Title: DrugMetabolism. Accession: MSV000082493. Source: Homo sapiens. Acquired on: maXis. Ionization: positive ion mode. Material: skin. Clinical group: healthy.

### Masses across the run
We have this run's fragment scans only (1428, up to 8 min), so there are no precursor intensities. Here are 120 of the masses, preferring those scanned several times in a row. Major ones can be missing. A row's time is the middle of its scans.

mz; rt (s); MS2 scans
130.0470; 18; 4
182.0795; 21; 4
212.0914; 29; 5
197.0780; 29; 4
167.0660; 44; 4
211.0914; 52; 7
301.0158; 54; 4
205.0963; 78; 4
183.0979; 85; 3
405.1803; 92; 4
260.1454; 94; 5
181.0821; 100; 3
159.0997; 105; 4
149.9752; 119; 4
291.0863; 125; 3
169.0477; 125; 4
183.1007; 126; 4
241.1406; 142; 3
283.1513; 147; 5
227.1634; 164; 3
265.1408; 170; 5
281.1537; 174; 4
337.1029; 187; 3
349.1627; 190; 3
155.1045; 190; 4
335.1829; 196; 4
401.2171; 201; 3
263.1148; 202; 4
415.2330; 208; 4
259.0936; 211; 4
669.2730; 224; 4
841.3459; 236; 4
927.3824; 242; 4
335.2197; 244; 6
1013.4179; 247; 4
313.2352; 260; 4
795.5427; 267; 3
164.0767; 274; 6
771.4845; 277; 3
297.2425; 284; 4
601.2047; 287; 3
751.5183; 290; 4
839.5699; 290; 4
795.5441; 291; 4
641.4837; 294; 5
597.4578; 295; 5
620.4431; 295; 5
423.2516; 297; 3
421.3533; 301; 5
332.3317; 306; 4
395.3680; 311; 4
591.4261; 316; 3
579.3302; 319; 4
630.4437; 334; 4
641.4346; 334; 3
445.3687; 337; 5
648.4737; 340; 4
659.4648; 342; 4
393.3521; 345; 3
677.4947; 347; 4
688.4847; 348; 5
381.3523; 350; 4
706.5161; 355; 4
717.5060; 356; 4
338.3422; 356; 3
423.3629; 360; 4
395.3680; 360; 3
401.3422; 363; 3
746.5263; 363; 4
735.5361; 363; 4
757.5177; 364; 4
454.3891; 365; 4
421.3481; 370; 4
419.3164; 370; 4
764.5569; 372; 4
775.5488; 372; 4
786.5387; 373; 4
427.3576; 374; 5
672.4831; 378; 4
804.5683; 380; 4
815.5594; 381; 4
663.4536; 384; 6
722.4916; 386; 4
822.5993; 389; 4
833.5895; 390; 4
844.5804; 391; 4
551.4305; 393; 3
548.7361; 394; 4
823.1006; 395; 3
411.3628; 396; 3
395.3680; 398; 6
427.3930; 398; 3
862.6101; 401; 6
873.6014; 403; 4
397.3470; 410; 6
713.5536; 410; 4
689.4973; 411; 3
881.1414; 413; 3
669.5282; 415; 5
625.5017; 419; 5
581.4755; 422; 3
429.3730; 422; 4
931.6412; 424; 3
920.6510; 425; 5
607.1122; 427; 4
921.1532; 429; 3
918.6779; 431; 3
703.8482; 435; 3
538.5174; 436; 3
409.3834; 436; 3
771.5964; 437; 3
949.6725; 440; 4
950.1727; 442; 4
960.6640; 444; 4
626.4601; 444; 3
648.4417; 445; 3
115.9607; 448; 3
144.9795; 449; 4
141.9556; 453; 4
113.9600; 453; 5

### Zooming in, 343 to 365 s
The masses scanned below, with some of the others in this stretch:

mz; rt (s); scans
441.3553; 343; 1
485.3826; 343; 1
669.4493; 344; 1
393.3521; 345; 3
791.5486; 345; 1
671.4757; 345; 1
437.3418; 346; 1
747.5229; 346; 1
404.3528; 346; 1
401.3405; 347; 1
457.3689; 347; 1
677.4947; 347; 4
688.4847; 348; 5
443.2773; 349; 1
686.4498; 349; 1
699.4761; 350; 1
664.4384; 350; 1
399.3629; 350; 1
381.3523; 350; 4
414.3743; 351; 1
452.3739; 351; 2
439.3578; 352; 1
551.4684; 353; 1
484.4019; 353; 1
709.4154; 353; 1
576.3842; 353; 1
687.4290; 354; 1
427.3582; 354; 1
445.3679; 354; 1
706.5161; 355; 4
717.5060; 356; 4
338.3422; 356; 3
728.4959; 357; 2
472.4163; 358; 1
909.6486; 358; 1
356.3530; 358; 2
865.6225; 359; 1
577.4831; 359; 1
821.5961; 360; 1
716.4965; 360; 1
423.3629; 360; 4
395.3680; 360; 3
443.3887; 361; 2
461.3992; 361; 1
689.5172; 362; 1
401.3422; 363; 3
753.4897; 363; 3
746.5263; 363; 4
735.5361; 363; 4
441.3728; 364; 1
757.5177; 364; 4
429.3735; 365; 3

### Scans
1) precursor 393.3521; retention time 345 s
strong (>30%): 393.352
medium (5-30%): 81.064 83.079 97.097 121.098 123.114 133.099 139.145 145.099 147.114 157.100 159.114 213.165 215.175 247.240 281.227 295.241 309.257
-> Tentative composition C29H45+.

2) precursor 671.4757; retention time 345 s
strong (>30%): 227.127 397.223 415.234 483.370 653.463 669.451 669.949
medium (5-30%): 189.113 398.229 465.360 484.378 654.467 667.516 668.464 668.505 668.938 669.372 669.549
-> Tentative composition C37H67O10+. Confidence 0.56.
Peak formulas, by exact mass:
- 189.113 C9H17O4+
- 227.127 C12H19O4+
- 397.223 C21H33O7+
- 415.234 C21H35O8+
- 465.360 C28H49O5+
- 483.370 C28H51O6+
- 653.463 C37H65O9+

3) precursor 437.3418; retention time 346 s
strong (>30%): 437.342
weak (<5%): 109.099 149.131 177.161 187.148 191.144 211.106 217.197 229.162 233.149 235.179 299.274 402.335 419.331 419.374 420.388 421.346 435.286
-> Tentative composition C30H45O2+.

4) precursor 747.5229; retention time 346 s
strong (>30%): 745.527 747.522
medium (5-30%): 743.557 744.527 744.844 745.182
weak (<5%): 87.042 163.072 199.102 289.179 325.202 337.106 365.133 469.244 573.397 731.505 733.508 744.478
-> Tentative composition C38H76NaO12+. This ion alone may not settle the call.

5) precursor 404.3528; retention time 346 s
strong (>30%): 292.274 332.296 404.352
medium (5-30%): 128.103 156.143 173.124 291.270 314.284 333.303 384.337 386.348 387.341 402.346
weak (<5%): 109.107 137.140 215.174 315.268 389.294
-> Tentative composition C26H46NO2+. Confidence 0.59.
Ranked candidates for C26H45NO2 [M+H]+:
- CC(O)(C1CCCCN1)C1CCC2C3CCC4CC(O)CCC4(C)C3CCC21C: 15%
- CC(CCC(=O)N(C)C)C1CCC2C3CCC4CC(O)CCC4(C)C3CCC12C: 5%
- CCCCCC(O)C=CC1C(O)CC2C=C(CCCCCN3CCCCC3)CC21: 5%
- not listed: 75%
Peak formulas, by exact mass:
- 291.270 C20H35O+
- 314.284 C22H36N+
- 315.268 C22H35O+
- 332.296 C22H38NO+
- 404.352 C26H46NO2+ (precursor)

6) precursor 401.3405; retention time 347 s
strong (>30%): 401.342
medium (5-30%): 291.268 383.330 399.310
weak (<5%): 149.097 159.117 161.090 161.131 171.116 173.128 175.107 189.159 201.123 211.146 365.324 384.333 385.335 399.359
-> Ion C27H45O2+, likely [M+H]+ of C27H44O2; structure open. Confidence 0.80.
Ranked candidates for C27H44O2 [M+H]+:
- alfacalcidol, C=C1C(=CC=C2CCCC3(C)C2CCC3C(C)CCCC(C)C)CC(O)CC1O: 33%
- 7-Dehydrocholesterol 5,6-oxide, CC(C)CCCC(C)C1CCC2C3=CC4OC45CC(O)CCC5(C)C3CCC21C: 9%
- cholesta-5,7-dien-3beta,25-diol, CC(CCCC(C)(C)O)C1CCC2C3=CC=C4CC(O)CCC4(C)C3CCC21C: 5%
- not listed: 53%
Peak formulas, by exact mass:
- 159.117 C12H15+
- 161.131 C12H17+
- 171.116 C13H15+
- 211.146 C16H19+
- 291.268 C20H35O+
- 383.330 C27H43O+
- 401.342 C27H45O2+ (precursor)

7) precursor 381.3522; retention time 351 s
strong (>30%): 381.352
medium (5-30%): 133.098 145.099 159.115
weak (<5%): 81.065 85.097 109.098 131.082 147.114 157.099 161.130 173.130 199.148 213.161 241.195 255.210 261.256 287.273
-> Composition C28H45+; not identified further. Confidence 0.97. Class: Steroids and steroid derivatives.
Peak formulas, by exact mass:
- 159.115 C12H15+
- 161.130 C12H17+
- 173.130 C13H17+
- 199.148 C15H19+
- 213.161 C16H21+
- 241.195 C18H25+
- 255.210 C19H27+
- 261.256 C19H33+
- 287.273 C21H35+
- 381.352 C28H45+ (precursor)

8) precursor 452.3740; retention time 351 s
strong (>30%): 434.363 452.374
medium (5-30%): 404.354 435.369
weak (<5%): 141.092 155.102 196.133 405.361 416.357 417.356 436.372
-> Composition C27H50NO4+; not identified further. Confidence 0.94.
Peak formulas, by exact mass:
- 404.354 C26H46NO2+
- 434.363 C27H48NO3+
- 452.374 C27H50NO4+ (precursor)

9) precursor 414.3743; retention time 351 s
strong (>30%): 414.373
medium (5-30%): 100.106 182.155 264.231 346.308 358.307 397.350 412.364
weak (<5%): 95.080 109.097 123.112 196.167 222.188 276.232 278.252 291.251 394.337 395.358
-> Neutral losses: C4H8 to 358.307, C5H8 to 346.308. No formula scored well. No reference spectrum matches.

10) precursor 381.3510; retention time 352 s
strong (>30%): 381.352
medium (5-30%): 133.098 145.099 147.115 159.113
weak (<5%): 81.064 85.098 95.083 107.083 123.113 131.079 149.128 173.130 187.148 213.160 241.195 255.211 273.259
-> Composition C28H45+; not identified further.

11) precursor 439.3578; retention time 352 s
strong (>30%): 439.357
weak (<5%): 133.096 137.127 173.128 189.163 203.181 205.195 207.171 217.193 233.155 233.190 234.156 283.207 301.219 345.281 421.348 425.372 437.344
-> Tentative composition C30H47O2+. Confidence 0.80.
Peak formulas, by exact mass:
- 189.163 C14H21+
- 205.195 C15H25+
- 207.171 C14H23O+
- 217.193 C16H25+
- 233.155 C15H21O2+
- 233.190 C16H25O+
- 283.207 C20H27O+
- 345.281 C23H37O2+
- 421.348 C30H45O+
- 439.357 C30H47O2+ (precursor)

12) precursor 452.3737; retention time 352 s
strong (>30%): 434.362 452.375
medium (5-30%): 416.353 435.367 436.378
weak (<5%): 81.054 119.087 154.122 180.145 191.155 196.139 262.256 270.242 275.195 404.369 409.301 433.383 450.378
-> Composition C27H50NO4+; not identified further. Confidence 0.94.
Peak formulas, by exact mass:
- 416.353 C27H46NO2+
- 434.362 C27H48NO3+
- 452.375 C27H50NO4+ (precursor)

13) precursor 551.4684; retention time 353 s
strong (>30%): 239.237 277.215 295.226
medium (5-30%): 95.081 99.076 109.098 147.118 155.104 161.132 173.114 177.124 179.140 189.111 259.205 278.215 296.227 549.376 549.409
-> Tentative composition C34H63O5+. A better scan would help confirm this. Confidence 0.89.
Peak formulas, by exact mass:
- 147.118 C11H15+
- 161.132 C12H17+
- 189.111 C9H17O4+
- 239.237 C16H31O+
- 259.205 C18H27O+
- 277.215 C18H29O2+
- 295.226 C18H31O3+

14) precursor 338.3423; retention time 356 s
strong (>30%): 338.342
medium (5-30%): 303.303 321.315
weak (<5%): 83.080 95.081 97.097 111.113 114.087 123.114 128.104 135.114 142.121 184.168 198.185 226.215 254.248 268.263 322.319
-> Ion C22H44NO+, likely [M+H]+ of C22H43NO; structure open. Confidence 0.97. Class: Fatty Acyls.
Peak formulas, by exact mass:
- 142.121 C8H16NO+
- 184.168 C11H22NO+
- 198.185 C12H24NO+
- 226.215 C14H28NO+
- 254.248 C16H32NO+
- 268.263 C17H34NO+
- 303.303 C22H39+
- 321.315 C22H41O+
- 338.342 C22H44NO+ (precursor)

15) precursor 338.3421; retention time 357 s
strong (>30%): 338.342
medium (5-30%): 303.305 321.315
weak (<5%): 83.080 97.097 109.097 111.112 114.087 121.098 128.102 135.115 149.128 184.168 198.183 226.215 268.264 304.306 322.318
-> Ion C22H44NO+, likely [M+H]+ of C22H43NO; structure open. A better scan would help confirm this. Confidence 0.93.
Peak formulas, by exact mass:
- 135.115 C10H15+
- 184.168 C11H22NO+
- 198.183 C12H24NO+
- 226.215 C14H28NO+
- 268.264 C17H34NO+
- 303.305 C22H39+
- 321.315 C22H41O+
- 338.342 C22H44NO+ (precursor)

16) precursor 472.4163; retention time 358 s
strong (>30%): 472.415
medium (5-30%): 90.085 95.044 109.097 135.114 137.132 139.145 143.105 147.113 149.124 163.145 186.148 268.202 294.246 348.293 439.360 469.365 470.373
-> Low-mass fragments fit 137.132 C10H17+. No formula scored well. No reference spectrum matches.

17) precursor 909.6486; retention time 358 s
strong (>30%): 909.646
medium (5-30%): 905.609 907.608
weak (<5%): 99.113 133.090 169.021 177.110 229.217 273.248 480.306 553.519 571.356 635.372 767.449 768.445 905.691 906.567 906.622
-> Tentative composition C46H94NaO15+. This ion alone may not settle the call.

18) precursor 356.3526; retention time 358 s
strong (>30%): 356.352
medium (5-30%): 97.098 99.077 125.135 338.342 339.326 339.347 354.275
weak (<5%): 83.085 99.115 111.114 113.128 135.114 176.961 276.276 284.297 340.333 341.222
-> Composition C22H46NO2+; not identified further.

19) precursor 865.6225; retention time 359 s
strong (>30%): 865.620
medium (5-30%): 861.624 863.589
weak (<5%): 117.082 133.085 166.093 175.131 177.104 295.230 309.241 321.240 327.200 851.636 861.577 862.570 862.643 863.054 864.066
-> Tentative composition C44H90NaO14+. This ion alone may not settle the call.

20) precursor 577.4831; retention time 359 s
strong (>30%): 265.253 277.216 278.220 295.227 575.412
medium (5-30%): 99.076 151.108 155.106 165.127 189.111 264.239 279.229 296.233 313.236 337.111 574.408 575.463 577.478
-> Tentative composition C36H65O5+. Confidence 0.55.
Peak formulas, by exact mass:
- 155.106 C9H15O2+
- 165.127 C11H17O+
- 189.111 C9H17O4+
- 265.253 C18H33O+
- 277.216 C18H29O2+
- 279.229 C18H31O2+
- 295.227 C18H31O3+
- 313.236 C18H33O4+
- 577.478 C36H65O5+ (precursor)

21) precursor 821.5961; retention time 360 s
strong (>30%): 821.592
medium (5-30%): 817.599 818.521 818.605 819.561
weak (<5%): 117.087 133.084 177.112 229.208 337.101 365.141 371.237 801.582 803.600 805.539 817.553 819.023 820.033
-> Tentative composition C42H86NaO13+. This ion alone may not settle the call.

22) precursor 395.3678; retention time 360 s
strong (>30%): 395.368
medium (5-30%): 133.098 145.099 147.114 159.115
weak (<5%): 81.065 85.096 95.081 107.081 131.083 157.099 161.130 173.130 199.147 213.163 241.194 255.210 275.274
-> Tentative composition C29H47+.

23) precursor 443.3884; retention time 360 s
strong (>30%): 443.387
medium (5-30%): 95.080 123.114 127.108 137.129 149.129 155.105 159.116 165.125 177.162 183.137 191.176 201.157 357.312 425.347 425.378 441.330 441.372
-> Tentative composition C30H51O2+.

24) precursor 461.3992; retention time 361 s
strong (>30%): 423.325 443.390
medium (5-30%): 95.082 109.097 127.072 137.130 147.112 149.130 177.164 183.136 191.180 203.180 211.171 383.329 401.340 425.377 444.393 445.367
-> Ion C30H53O3+, likely [M+H]+ of C30H52O3; structure open. Confidence 0.83.
Peak formulas, by exact mass:
- 137.130 C10H17+
- 149.130 C11H17+
- 177.164 C13H21+
- 183.136 C11H19O2+
- 191.180 C14H23+
- 203.180 C15H23+
- 383.329 C27H43O+
- 401.340 C27H45O2+
- 425.377 C30H49O+
- 443.390 C30H51O2+
- 445.367 C29H49O3+

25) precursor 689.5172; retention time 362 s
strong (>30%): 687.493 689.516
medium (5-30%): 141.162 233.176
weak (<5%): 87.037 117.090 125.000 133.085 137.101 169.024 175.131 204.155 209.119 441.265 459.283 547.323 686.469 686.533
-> Tentative composition C36H74NaO10+. This ion alone may not settle the call.

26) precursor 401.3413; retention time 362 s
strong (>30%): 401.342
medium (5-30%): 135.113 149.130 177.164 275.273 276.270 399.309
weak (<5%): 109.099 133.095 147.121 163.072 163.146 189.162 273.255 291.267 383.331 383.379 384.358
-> Composition C27H45O2+; not identified further. Confidence 0.97.
Ranked candidates for C27H44O2 [M+H]+:
- Calcidiol, C=C1CCC(O)CC1=CC=C1CCCC2(C)C1CCC2C(C)CCCC(C)(C)O: 10%
- C=C1CC(O)C(O)CC1=CC=C1CCCC2(C)C1CCC2C(C)CCCC(C)C: 9%
- 25-epoxycholesterol, CC(CCC1OC1(C)C)C1CCC2C3CC=C4CC(O)CCC4(C)C3CCC12C: 8%
- C=C1CCC(O)CC1=CC=C1CCCC2(C)C1CCC2C(C)CCC(O)C(C)C: 6%
- not listed: 67%
Peak formulas, by exact mass:
- 109.099 C8H13+
- 163.146 C12H19+
- 177.164 C13H21+
- 189.162 C14H21+
- 273.255 C20H33+
- 275.273 C20H35+
- 291.267 C20H35O+
- 383.331 C27H43O+
- 401.342 C27H45O2+ (precursor)

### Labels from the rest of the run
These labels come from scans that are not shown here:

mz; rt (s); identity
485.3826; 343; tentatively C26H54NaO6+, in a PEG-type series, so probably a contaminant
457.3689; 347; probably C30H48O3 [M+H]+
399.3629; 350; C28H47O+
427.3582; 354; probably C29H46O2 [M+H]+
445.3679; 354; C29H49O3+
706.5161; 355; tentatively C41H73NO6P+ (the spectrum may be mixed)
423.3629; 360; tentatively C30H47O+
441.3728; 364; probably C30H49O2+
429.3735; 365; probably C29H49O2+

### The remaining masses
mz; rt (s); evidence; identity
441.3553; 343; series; probably a PEG-type polymer or detergent, in a series 44.026 Da apart in neutral mass
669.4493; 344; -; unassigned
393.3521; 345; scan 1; tentatively C29H45+
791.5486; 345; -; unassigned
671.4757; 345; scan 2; tentatively C37H67O10+
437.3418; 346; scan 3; tentatively C30H45O2+
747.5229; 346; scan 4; tentatively C38H76NaO12+
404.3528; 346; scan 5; tentatively C26H46NO2+
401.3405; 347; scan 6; probably C27H44O2 [M+H]+
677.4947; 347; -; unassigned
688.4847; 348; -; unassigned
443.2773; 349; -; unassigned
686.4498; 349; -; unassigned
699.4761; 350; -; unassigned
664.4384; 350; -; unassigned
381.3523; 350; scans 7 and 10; C28H45+
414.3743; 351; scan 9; unassigned
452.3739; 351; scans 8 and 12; C27H50NO4+
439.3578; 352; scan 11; tentatively C30H47O2+
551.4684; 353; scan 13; tentatively C34H63O5+
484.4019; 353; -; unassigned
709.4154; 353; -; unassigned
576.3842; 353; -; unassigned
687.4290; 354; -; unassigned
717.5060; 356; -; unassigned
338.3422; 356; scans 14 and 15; probably C22H43NO [M+H]+
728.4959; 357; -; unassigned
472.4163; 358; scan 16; unassigned
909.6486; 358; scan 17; tentatively C46H94NaO15+
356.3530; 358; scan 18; probably C22H46NO2+
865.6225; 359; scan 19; tentatively C44H90NaO14+
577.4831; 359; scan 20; tentatively C36H65O5+
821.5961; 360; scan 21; tentatively C42H86NaO13+
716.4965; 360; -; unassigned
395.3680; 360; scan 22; tentatively C29H47+
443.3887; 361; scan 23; tentatively C30H51O2+
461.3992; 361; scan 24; probably C30H52O3 [M+H]+
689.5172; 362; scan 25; tentatively C36H74NaO10+
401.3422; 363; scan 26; C27H45O2+
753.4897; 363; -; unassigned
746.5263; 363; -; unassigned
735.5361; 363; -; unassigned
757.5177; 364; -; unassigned